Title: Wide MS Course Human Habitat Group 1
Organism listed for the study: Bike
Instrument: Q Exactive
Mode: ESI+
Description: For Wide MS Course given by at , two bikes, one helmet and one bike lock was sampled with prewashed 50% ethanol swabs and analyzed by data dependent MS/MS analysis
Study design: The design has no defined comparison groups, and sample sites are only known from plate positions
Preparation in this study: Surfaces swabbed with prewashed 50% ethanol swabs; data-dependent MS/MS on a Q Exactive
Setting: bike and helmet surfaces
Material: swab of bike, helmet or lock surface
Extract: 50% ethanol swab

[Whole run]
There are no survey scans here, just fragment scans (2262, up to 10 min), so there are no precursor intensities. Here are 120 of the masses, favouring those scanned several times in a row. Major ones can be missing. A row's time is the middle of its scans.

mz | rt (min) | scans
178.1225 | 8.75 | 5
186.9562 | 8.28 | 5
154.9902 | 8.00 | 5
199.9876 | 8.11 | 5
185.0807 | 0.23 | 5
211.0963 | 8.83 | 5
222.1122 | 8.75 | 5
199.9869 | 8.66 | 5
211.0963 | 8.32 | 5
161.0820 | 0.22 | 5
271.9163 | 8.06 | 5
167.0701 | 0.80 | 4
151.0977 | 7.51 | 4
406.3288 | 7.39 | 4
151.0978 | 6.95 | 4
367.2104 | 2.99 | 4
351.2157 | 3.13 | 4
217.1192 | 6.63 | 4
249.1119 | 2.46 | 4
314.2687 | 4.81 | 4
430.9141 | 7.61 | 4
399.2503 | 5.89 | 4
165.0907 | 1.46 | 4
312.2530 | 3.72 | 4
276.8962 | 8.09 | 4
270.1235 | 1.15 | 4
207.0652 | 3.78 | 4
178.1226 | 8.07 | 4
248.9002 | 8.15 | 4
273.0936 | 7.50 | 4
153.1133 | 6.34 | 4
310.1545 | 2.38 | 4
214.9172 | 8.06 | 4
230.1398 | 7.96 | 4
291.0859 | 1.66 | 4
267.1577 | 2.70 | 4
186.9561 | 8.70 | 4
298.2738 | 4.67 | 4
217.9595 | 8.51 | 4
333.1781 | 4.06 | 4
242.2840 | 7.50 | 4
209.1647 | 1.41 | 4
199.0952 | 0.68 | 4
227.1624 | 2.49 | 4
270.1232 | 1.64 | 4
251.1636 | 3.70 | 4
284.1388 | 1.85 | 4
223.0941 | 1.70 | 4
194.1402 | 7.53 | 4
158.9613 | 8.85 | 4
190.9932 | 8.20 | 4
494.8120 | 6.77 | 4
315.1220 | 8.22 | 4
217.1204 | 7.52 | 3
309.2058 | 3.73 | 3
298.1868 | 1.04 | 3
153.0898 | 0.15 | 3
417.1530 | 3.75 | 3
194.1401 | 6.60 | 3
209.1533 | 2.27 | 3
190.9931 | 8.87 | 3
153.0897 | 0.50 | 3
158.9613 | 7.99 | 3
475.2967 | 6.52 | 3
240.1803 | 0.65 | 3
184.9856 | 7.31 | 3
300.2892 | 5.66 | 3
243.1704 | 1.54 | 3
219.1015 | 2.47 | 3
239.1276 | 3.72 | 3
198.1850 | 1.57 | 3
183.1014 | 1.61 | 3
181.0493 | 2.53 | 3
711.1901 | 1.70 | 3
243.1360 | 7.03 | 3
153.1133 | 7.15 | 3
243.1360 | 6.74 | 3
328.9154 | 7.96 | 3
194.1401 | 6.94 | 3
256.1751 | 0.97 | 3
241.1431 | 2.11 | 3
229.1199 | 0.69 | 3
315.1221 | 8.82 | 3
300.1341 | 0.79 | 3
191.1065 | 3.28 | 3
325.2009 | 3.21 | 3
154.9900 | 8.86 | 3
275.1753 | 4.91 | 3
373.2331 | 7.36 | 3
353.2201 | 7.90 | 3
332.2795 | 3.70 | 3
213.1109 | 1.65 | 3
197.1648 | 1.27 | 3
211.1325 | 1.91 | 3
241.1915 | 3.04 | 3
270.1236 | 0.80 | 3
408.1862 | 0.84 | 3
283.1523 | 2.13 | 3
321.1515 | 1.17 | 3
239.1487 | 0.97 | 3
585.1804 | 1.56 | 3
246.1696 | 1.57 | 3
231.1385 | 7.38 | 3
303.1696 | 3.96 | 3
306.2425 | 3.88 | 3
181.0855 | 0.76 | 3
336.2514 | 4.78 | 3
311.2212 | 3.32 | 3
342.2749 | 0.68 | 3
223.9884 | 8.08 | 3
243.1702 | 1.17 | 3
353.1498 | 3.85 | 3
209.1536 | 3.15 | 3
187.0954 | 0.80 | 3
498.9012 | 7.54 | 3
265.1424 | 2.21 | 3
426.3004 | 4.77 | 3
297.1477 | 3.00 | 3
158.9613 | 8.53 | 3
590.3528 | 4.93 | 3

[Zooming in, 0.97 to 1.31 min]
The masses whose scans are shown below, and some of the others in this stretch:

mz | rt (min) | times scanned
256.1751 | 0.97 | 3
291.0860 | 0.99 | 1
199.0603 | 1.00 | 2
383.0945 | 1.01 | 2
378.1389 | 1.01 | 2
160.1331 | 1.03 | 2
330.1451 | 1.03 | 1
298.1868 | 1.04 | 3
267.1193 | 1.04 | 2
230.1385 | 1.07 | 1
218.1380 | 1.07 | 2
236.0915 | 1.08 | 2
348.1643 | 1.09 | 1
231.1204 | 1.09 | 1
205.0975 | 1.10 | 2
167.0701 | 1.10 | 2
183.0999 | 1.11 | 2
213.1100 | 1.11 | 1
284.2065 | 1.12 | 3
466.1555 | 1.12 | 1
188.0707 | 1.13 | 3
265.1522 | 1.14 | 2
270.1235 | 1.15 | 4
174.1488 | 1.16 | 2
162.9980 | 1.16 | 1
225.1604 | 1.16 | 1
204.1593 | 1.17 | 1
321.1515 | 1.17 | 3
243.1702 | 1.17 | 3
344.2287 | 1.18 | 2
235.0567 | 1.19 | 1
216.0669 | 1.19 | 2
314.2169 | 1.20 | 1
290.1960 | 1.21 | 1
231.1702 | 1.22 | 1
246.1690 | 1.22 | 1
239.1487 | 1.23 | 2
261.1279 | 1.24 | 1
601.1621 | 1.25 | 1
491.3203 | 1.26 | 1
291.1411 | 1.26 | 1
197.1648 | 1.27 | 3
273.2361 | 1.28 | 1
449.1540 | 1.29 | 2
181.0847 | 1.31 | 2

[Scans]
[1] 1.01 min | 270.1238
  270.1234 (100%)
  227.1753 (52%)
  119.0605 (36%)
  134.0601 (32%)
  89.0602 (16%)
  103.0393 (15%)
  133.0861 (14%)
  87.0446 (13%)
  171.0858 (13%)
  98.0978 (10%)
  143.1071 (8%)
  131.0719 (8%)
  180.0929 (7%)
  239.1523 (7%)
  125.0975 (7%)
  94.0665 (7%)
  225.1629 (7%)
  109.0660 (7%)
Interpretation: Ion formula probably C15H16N3O2+. A better scan would help confirm this.

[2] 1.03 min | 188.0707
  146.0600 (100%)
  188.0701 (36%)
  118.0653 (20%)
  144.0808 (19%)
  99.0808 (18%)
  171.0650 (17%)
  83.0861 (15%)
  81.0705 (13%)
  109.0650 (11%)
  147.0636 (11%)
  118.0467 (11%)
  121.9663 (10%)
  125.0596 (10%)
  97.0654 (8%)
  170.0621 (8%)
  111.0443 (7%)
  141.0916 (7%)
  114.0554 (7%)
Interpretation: Ion formula C11H10NO2+; adduct and structure open.
Peak assignments: 111.0443 C6H7O2+ (C5H3N lost); 118.0653 C8H8N+ (C3H2O2 lost); 144.0808 C10H10N+ (CO2 lost); 146.0600 C9H8NO+ (C2H2O lost); 188.0701 C11H10NO2+ (precursor)

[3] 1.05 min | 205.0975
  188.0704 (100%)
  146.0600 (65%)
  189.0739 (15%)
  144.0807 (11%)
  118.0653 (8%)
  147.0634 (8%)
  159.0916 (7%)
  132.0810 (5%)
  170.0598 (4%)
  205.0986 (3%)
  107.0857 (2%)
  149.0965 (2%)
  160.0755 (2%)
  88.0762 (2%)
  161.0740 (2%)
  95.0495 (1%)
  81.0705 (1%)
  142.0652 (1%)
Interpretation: [M+H]+ of Tryptophan (C11H12N2O2); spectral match. NC(Cc1c[nH]c2ccccc12)C(=O)O Could also be O=C(O)CNCc1c[nH]c2ccccc12.
Peak assignments: 118.0653 C8H8N+ (C3H5NO2 lost); 132.0810 C9H10N+ (C2H3NO2 lost); 142.0652 C10H8N+ (CH5NO2 lost); 144.0807 C10H10N+ (CH3NO2 lost); 146.0600 C9H8NO+ (C2H5NO lost); 159.0916 C10H11N2+ (CH2O2 lost); 160.0755 C10H10NO+ (CH3NO lost); 170.0598 C11H8NO+ (H2O + NH3 lost); 188.0704 C11H10NO2+ (NH3 lost); 205.0986 C11H13N2O2+ (precursor)

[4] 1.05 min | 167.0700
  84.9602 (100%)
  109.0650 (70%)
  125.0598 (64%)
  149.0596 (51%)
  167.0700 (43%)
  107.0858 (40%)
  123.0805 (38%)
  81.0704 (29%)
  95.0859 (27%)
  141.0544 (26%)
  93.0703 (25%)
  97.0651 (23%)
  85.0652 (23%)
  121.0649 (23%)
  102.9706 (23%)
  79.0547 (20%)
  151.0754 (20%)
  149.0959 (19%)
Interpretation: Likely formula C9H10O3 ([M+H]+, ion C9H11O3+).
Structure candidates for C9H10O3 [M+H]+, most likely first: 3-phenyllactic acid, O=C(O)C(O)Cc1ccccc1: 6%; 3-[5-(hydroxymethyl)furan-2-yl]-2-methylprop-2-enal, CC(C=O)=Cc1ccc(CO)o1: 4%; something else: 90%
Peak assignments: 79.0547 C6H7+ (C3H4O3 lost); 81.0704 C6H9+ (C3H2O3 lost); 85.0652 C5H9O+ (C4H2O2 lost); 93.0703 C7H9+ (C2H2O3 lost); 95.0859 C7H11+ (C2O3 lost); 97.0651 C6H9O+ (C3H2O2 lost); 109.0650 C7H9O+ (C2H2O2 lost); 121.0649 C8H9O+ (CH2O2 lost); 123.0805 C8H11O+ (CO2 lost); 125.0598 C7H9O2+ (C2H2O lost); 141.0544 C7H9O3+ (C2H2 lost); 149.0596 C9H9O2+ (H2O lost); 167.0700 C9H11O3+ (precursor)

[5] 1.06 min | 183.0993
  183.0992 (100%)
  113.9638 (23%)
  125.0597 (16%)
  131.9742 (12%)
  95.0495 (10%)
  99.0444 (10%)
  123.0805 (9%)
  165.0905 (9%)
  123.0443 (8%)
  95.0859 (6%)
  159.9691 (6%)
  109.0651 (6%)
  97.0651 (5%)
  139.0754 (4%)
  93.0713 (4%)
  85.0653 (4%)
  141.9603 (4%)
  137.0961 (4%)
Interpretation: Small ions: 125.0597 C7H9O2+, 123.0443 C7H7O2+, 109.0651 C7H9O+, 85.0653 C5H9O+. Formula: undetermined. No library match.

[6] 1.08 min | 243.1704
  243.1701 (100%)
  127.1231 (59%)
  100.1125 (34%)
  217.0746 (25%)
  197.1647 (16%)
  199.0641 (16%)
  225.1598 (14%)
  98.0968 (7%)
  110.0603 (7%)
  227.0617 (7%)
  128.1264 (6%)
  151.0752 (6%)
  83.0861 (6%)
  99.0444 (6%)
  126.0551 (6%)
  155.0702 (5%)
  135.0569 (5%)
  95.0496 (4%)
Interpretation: Likely formula C12H22N2O3 ([M+H]+, ion C12H23N2O3+).
Peak assignments: 83.0861 C6H11+; 95.0496 C6H7O+; 98.0968 C6H12N+; 99.0444 C5H7O2+; 100.1125 C6H14N+; 110.0603 C6H8NO+; 126.0551 C6H8NO2+; 127.1231 C7H15N2+; 151.0752 C9H11O2+; 155.0702 C8H11O3+ (C4H12N2 lost); 197.1647 C11H21N2O+ (CH2O2 lost); 225.1598 C12H21N2O2+ (H2O lost); 243.1701 C12H23N2O3+ (precursor)

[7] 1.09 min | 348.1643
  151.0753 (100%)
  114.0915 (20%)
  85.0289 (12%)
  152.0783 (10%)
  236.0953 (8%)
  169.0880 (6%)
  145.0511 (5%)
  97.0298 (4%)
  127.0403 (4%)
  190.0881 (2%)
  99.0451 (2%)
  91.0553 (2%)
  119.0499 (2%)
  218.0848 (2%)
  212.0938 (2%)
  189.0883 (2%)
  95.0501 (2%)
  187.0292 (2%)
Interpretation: Small ions: 114.0915 C6H12NO+, 85.0289 C4H5O2+. Formula: undetermined. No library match.

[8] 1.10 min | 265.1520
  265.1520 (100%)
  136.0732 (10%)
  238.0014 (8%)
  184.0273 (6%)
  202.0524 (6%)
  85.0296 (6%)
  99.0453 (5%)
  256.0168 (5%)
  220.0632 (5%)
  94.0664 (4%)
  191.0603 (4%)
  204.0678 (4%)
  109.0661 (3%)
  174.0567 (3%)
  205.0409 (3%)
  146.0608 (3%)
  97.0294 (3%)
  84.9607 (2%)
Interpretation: Elutes with scan 6, and the two masses fit one molecule, C12H22N2O3, as [M+H]+ there and [M+Na]+ here. That would make the ion C12H22N2NaO3+.

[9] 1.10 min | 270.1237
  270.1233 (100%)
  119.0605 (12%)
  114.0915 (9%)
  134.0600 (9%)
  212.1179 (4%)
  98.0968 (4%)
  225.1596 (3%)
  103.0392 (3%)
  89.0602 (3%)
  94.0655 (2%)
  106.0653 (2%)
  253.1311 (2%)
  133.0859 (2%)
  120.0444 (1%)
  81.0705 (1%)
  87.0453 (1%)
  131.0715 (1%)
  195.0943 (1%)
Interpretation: Likely formula C15H15N3O2 ([M+H]+, ion C15H16N3O2+).
Peak assignments: 81.0705 C6H9+; 94.0655 C6H8N+; 106.0653 C7H8N+; 119.0605 C7H7N2+; 120.0444 C7H6NO+; 134.0600 C8H8NO+; 212.1179 C13H14N3+ (C2H2O2 lost); 270.1233 C15H16N3O2+ (precursor)

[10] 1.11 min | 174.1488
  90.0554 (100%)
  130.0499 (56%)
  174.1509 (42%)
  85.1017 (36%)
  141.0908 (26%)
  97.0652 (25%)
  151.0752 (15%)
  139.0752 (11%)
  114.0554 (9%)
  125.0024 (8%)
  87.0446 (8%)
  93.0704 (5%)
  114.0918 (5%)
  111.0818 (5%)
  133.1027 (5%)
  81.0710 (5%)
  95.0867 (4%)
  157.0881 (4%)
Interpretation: Likely formula C9H19NO2 ([M+H]+, ion C9H20NO2+). Likely class: Carboxylic acids and derivatives.
Peak assignments: 85.1017 C6H13+ (C3H7NO2 lost); 87.0446 C4H7O2+ (C5H13N lost); 90.0554 C3H8NO2+ (C6H12 lost); 93.0704 C7H9+; 97.0652 C6H9O+; 114.0918 C6H12NO+ (C3H8O lost); 174.1509 C9H20NO2+ (precursor)

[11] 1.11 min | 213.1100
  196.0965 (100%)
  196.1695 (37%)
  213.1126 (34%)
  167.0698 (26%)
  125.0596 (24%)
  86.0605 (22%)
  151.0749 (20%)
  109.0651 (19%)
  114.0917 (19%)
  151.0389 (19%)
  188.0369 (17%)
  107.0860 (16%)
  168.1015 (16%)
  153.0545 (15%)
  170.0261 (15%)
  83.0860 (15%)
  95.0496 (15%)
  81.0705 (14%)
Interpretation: Ion formula probably C9H18NaO4+. The call may need more than this one scan. Much of the strong signal is not assigned to this ion.

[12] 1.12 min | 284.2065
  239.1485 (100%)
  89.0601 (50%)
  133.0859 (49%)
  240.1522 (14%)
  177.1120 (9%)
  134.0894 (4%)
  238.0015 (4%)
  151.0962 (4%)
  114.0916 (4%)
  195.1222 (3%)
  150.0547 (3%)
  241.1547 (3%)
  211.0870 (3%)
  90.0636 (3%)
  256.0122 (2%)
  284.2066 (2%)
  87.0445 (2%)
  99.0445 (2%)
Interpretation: [M+NH4]+ of C12H26O6; best candidate, uncertain: 3,6,9,12,15-Pentaoxaheptadecan-1-ol, CCOCCOCCOCCOCCOCCO. Likely class: Organooxygen compounds.
Structure candidates for C12H26O6 [M+NH4]+, most likely first: 3,6,9,12,15-Pentaoxaheptadecan-1-ol, CCOCCOCCOCCOCCOCCO: 54%; something else: 46%
Peak assignments: 89.0601 C4H9O2+; 133.0859 C6H13O3+; 151.0962 C6H15O4+; 239.1485 C10H23O6+ (C2H7N lost); 284.2066 C12H30NO6+ (precursor)

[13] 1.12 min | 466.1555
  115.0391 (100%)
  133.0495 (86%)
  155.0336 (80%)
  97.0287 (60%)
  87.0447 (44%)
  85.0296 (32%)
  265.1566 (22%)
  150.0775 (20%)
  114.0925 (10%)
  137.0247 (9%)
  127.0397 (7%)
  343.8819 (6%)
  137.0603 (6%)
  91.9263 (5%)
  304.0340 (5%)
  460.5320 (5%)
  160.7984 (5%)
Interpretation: Likely formula C18H24O13 ([M+NH4]+, ion C18H28NO13+).
Structure candidates for C18H24O13 [M+NH4]+, most likely first: O=C(OC1OC(COC2OCC(O)(CO)C2O)C(O)C(O)C1O)c1ccc(O)c(O)c1: 13%; O=C(O)c1ccc(O)c(OC2OC(COC3OCC(O)(CO)C3O)C(O)C(O)C2O)c1 (in silico): 4%; O=C(O)c1ccc(OC2OC(COC3OCC(O)(CO)C3O)C(O)C(O)C2O)c(O)c1 (in silico): 4%; something else: 79%
Peak assignments: 87.0447 C4H7O2+; 97.0287 C5H5O2+; 115.0391 C5H7O3+; 127.0397 C6H7O3+; 133.0495 C5H9O4+; 137.0603 C8H9O2+; 155.0336 C7H7O4+

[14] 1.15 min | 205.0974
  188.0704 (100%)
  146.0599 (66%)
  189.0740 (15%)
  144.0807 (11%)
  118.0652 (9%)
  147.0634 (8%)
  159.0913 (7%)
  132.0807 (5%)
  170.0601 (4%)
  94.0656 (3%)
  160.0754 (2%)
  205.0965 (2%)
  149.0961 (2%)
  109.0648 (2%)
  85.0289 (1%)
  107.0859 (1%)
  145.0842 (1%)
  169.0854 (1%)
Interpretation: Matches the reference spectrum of Tryptophan. Formula C11H12N2O2, ion [M+H]+, structure NC(Cc1c[nH]c2ccccc12)C(=O)O. The spectrum does not separate it from O=C(O)CNCc1c[nH]c2ccccc12.
Peak assignments: 118.0652 C8H8N+ (C3H5NO2 lost); 132.0807 C9H10N+ (C2H3NO2 lost); 144.0807 C10H10N+ (CH3NO2 lost); 146.0599 C9H8NO+ (C2H5NO lost); 159.0913 C10H11N2+ (CH2O2 lost); 160.0754 C10H10NO+ (CH3NO lost); 170.0601 C11H8NO+ (H2O + NH3 lost); 188.0704 C11H10NO2+ (NH3 lost); 205.0965 C11H13N2O2+ (precursor)

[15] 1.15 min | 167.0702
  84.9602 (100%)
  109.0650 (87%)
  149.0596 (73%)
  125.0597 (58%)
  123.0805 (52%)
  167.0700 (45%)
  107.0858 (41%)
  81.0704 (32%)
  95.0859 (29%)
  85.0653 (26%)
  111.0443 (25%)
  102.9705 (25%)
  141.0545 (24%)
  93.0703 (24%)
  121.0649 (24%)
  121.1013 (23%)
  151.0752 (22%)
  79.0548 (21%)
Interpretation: Likely formula C9H10O3 ([M+H]+, ion C9H11O3+).
Structure candidates for C9H10O3 [M+H]+, most likely first: 3-phenyllactic acid, O=C(O)C(O)Cc1ccccc1: 6%; 3-[5-(hydroxymethyl)furan-2-yl]-2-methylprop-2-enal, CC(C=O)=Cc1ccc(CO)o1: 4%; something else: 90%
Peak assignments: 79.0548 C6H7+ (C3H4O3 lost); 81.0704 C6H9+ (C3H2O3 lost); 85.0653 C5H9O+ (C4H2O2 lost); 93.0703 C7H9+ (C2H2O3 lost); 95.0859 C7H11+ (C2O3 lost); 109.0650 C7H9O+ (C2H2O2 lost); 111.0443 C6H7O2+ (C3H4O lost); 121.0649 C8H9O+ (CH2O2 lost); 123.0805 C8H11O+ (CO2 lost); 125.0597 C7H9O2+ (C2H2O lost); 141.0545 C7H9O3+ (C2H2 lost); 149.0596 C9H9O2+ (H2O lost); 167.0700 C9H11O3+ (precursor)

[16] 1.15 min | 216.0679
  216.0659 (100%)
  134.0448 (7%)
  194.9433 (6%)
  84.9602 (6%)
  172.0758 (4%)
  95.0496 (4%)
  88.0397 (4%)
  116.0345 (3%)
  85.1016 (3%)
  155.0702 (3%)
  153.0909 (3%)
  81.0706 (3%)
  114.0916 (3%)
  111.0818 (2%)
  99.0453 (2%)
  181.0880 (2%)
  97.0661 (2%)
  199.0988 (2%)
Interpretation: Small ions: 155.0702 C8H11O3+, 116.0345 C4H6NO3+, 114.0916 C6H12NO+, 95.0496 C6H7O+, 88.0397 C3H6NO2+, 85.1016 C6H13+, 81.0706 C6H9+. Formula: undetermined. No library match.

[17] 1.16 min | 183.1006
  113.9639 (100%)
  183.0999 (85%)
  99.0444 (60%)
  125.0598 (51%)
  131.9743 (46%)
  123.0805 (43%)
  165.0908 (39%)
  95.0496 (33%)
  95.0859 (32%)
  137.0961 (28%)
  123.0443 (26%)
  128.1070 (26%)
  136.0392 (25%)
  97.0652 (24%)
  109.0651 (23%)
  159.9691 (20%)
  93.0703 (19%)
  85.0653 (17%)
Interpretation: Ion formula C6H11N6O+; adduct and structure open. Much of the strong signal is not assigned to this ion.

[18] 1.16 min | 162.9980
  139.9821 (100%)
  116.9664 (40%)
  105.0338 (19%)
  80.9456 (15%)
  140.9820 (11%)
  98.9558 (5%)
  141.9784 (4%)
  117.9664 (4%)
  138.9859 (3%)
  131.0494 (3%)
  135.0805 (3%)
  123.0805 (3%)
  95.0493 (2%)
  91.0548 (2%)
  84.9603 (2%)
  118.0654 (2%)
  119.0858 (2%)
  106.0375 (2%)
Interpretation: Reads as inorganic or metal-containing ion.

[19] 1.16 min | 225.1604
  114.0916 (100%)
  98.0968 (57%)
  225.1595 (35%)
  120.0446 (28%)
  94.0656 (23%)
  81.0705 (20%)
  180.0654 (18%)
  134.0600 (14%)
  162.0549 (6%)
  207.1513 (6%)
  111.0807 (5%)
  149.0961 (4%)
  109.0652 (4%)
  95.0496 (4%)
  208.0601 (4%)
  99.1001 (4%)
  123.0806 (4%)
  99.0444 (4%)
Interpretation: Ion formula probably C12H21N2O2+. The call may need more than this one scan.
Peak assignments: 81.0705 C6H9+; 94.0656 C6H8N+; 95.0496 C6H7O+; 98.0968 C6H12N+; 109.0652 C7H9O+; 111.0807 C7H11O+; 114.0916 C6H12NO+; 120.0446 C7H6NO+; 123.0806 C8H11O+; 149.0961 C10H13O+ (C2H8N2O lost); 225.1595 C12H21N2O2+ (precursor)

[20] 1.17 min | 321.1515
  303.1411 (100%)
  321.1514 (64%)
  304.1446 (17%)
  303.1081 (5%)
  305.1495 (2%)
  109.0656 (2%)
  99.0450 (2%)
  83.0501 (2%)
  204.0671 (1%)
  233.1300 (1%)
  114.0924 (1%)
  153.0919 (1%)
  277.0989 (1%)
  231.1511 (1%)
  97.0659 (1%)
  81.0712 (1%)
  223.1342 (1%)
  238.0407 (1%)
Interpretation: Losses from the precursor: H2O to 303.1411. Tentative formulas, best first: C18H25O3S+ 0.11. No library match.

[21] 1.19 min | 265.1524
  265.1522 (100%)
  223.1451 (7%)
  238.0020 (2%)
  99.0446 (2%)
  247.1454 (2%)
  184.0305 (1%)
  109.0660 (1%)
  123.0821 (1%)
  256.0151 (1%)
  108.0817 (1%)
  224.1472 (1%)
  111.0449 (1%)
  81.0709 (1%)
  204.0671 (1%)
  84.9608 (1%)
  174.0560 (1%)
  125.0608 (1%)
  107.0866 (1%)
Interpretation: Elutes with scan 6, and together they fit one molecule, C12H22N2O3, as [M+H]+ there and [M+Na]+ here. So this ion is probably C12H22N2NaO3+.
Peak assignments: 81.0709 C6H9+; 99.0446 C5H7O2+; 108.0817 C7H10N+; 111.0449 C6H7O2+; 223.1451 C12H19N2O2+; 265.1522 C12H22N2NaO3+ (precursor)

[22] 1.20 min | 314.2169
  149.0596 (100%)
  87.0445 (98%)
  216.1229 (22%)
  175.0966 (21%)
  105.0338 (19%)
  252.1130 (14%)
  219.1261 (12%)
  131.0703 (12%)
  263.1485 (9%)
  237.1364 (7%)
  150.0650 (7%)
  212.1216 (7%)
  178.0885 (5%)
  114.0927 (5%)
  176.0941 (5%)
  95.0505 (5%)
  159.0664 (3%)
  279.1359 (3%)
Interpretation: Small ions: 87.0445 C4H7O2+. Formula: undetermined. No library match.

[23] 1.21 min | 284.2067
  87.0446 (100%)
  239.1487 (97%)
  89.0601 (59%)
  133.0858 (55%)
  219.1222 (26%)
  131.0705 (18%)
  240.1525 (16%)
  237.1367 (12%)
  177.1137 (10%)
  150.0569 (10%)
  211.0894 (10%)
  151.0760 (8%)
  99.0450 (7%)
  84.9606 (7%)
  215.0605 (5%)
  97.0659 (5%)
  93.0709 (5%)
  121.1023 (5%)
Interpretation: Ion formula probably C12H30NO6+.
Structure candidates for C12H26O6 [M+NH4]+, most likely first: 3,6,9,12,15-Pentaoxaheptadecan-1-ol, CCOCCOCCOCCOCCOCCO: 18%; CCOC(COCCOCCOCCO)OCC (in silico): 3%; something else: 79%
Peak assignments: 87.0446 C4H7O2+; 89.0601 C4H9O2+; 99.0450 C5H7O2+; 131.0705 C6H11O3+; 133.0858 C6H13O3+; 151.0760 C9H11O2+; 239.1487 C10H23O6+ (C2H7N lost)

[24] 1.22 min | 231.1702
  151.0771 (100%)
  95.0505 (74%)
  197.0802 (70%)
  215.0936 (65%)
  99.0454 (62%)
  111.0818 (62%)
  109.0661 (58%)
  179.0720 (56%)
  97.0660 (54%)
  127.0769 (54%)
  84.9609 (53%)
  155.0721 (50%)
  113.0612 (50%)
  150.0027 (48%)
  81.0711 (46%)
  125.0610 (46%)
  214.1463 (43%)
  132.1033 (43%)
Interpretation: Ion formula C11H23N2O3+; adduct and structure open. A better scan would help confirm this.

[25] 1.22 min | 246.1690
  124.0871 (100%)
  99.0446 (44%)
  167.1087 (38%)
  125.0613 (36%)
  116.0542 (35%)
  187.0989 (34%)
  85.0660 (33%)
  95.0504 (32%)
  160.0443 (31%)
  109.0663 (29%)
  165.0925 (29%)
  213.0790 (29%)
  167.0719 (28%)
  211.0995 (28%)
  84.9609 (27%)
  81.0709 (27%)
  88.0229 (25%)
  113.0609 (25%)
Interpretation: Ion formula probably C12H24NO4+.

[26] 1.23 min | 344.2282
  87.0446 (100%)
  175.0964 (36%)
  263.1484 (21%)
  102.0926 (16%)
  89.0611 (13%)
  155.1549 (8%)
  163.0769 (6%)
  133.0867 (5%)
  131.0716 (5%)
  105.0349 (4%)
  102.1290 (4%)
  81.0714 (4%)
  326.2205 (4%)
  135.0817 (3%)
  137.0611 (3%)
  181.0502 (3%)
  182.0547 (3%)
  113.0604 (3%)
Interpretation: [M+NH4]+ of C14H30O8, probably heptaethylene glycol, OCCOCCOCCOCCOCCOCCOCCO. Likely class: Organooxygen compounds. A better scan would help confirm this.
Structure candidates for C14H30O8 [M+NH4]+, most likely first: heptaethylene glycol, OCCOCCOCCOCCOCCOCCOCCO: 76%; something else: 24%
Peak assignments: 87.0446 C4H7O2+; 133.0867 C6H13O3+; 175.0964 C8H15O4+; 263.1484 C12H23O6+

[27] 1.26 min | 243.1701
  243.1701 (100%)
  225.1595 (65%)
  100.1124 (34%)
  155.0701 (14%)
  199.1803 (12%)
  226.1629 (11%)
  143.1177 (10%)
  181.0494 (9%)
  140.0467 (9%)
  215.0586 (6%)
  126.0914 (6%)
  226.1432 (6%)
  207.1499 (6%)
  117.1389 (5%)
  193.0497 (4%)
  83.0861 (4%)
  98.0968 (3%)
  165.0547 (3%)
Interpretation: Likely formula C12H22N2O3 ([M+H]+, ion C12H23N2O3+).
Peak assignments: 83.0861 C6H11+; 98.0968 C6H12N+; 100.1124 C6H14N+; 117.1389 C6H17N2+; 126.0914 C7H12NO+; 140.0467 C7H8O3+•; 143.1177 C7H15N2O+; 155.0701 C8H11O3+ (C4H12N2 lost); 199.1803 C11H23N2O+ (CO2 lost); 207.1499 C12H19N2O+ (2 H2O lost); 225.1595 C12H21N2O2+ (H2O lost); 226.1432 C12H20NO3+ (NH3 lost); 243.1701 C12H23N2O3+ (precursor)

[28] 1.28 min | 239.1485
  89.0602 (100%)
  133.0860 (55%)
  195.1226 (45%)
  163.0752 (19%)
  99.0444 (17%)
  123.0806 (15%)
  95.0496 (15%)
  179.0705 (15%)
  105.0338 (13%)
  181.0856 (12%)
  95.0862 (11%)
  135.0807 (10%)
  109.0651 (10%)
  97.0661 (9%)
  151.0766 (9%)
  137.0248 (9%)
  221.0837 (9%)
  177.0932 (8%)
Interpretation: [M+H]+ of C10H22O6; a weak lead is pentaethylene glycol, OCCOCCOCCOCCOCCO or something close to it.
Structure candidates for C10H22O6 [M+H]+, most likely first: pentaethylene glycol, OCCOCCOCCOCCOCCO: 43%; 1,2,5,6-tetramethoxyhexane-3,4-diol, COCC(OC)C(O)C(O)C(COC)OC: 4%; something else: 53%
Peak assignments: 89.0602 C4H9O2+; 95.0496 C6H7O+; 95.0862 C7H11+; 99.0444 C5H7O2+; 105.0338 C7H5O+; 109.0651 C7H9O+; 123.0806 C8H11O+; 133.0860 C6H13O3+; 135.0807 C9H11O+; 195.1226 C8H19O5+ (C2H4O lost)

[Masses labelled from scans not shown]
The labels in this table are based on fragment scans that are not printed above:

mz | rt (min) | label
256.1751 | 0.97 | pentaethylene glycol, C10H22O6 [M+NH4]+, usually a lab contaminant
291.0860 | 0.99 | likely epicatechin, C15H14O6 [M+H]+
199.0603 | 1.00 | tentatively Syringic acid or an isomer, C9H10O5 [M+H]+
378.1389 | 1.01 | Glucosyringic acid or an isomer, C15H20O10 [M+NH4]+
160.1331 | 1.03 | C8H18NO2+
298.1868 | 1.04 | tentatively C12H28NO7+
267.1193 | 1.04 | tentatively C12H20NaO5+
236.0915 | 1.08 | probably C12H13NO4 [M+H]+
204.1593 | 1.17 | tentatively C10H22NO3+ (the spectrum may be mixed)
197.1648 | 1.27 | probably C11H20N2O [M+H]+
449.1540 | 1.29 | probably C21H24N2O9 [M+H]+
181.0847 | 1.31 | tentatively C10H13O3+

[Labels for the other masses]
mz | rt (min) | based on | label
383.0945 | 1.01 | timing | probably [M+Na]+ of the molecule that gives 378.1389 (Glucosyringic acid or an isomer)
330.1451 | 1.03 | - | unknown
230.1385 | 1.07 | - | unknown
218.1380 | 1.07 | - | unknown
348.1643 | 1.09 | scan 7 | unknown
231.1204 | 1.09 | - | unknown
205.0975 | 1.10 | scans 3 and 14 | putatively Tryptophan or an isomer, C11H12N2O2 [M+H]+
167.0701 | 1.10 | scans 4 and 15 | probably C9H10O3 [M+H]+
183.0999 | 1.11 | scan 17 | probably C6H11N6O+ (the spectrum may be mixed)
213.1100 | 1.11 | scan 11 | tentatively C9H18NaO4+ (the spectrum may be mixed)
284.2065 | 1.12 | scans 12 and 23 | tentatively 3,6,9,12,15-Pentaoxaheptadecan-1-ol, C12H26O6 [M+NH4]+, usually a lab contaminant
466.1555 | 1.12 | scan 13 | probably C18H24O13 [M+NH4]+
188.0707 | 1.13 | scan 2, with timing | probably [M+H-NH3]+ of the molecule that gives 205.0975 (putatively Tryptophan or an isomer)
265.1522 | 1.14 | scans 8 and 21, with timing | probably [M+Na]+ of the molecule that gives 243.1702 (C12H22N2O3)
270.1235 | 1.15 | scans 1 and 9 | probably C15H15N3O2 [M+H]+
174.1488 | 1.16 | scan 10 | probably C9H19NO2 [M+H]+
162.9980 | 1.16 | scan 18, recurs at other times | probably an inorganic or metal-containing ion (perhaps background, or a peak's tail)
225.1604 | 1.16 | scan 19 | tentatively C12H21N2O2+
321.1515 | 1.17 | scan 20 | unknown
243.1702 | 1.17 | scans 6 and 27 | probably C12H22N2O3 [M+H]+
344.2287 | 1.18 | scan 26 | likely heptaethylene glycol, C14H30O8 [M+NH4]+, usually a lab contaminant
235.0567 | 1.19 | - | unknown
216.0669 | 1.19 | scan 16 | unknown
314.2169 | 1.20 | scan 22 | unknown
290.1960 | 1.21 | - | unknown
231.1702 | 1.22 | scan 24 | probably C11H23N2O3+
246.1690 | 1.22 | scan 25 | tentatively C12H24NO4+
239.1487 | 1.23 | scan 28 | tentatively pentaethylene glycol or an isomer, C10H22O6 [M+H]+, usually a lab contaminant
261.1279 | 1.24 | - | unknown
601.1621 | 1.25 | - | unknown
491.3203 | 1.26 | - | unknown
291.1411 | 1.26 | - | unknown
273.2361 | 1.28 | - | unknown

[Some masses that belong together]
- At 1.01 min, 2 masses probably come from one molecule, Glucosyringic acid or an isomer (C15H20O10): 378.1389 [M+NH4]+ and 383.0945 [M+Na]+.
- At 1.10 min, 2 masses probably come from one molecule, putatively Tryptophan or an isomer (C11H12N2O2): 205.0975 [M+H]+ and 188.0707 [M+H-NH3]+.
- At 1.17 min, 2 masses probably come from one molecule, C12H22N2O3: 243.1702 [M+H]+ and 265.1522 [M+Na]+.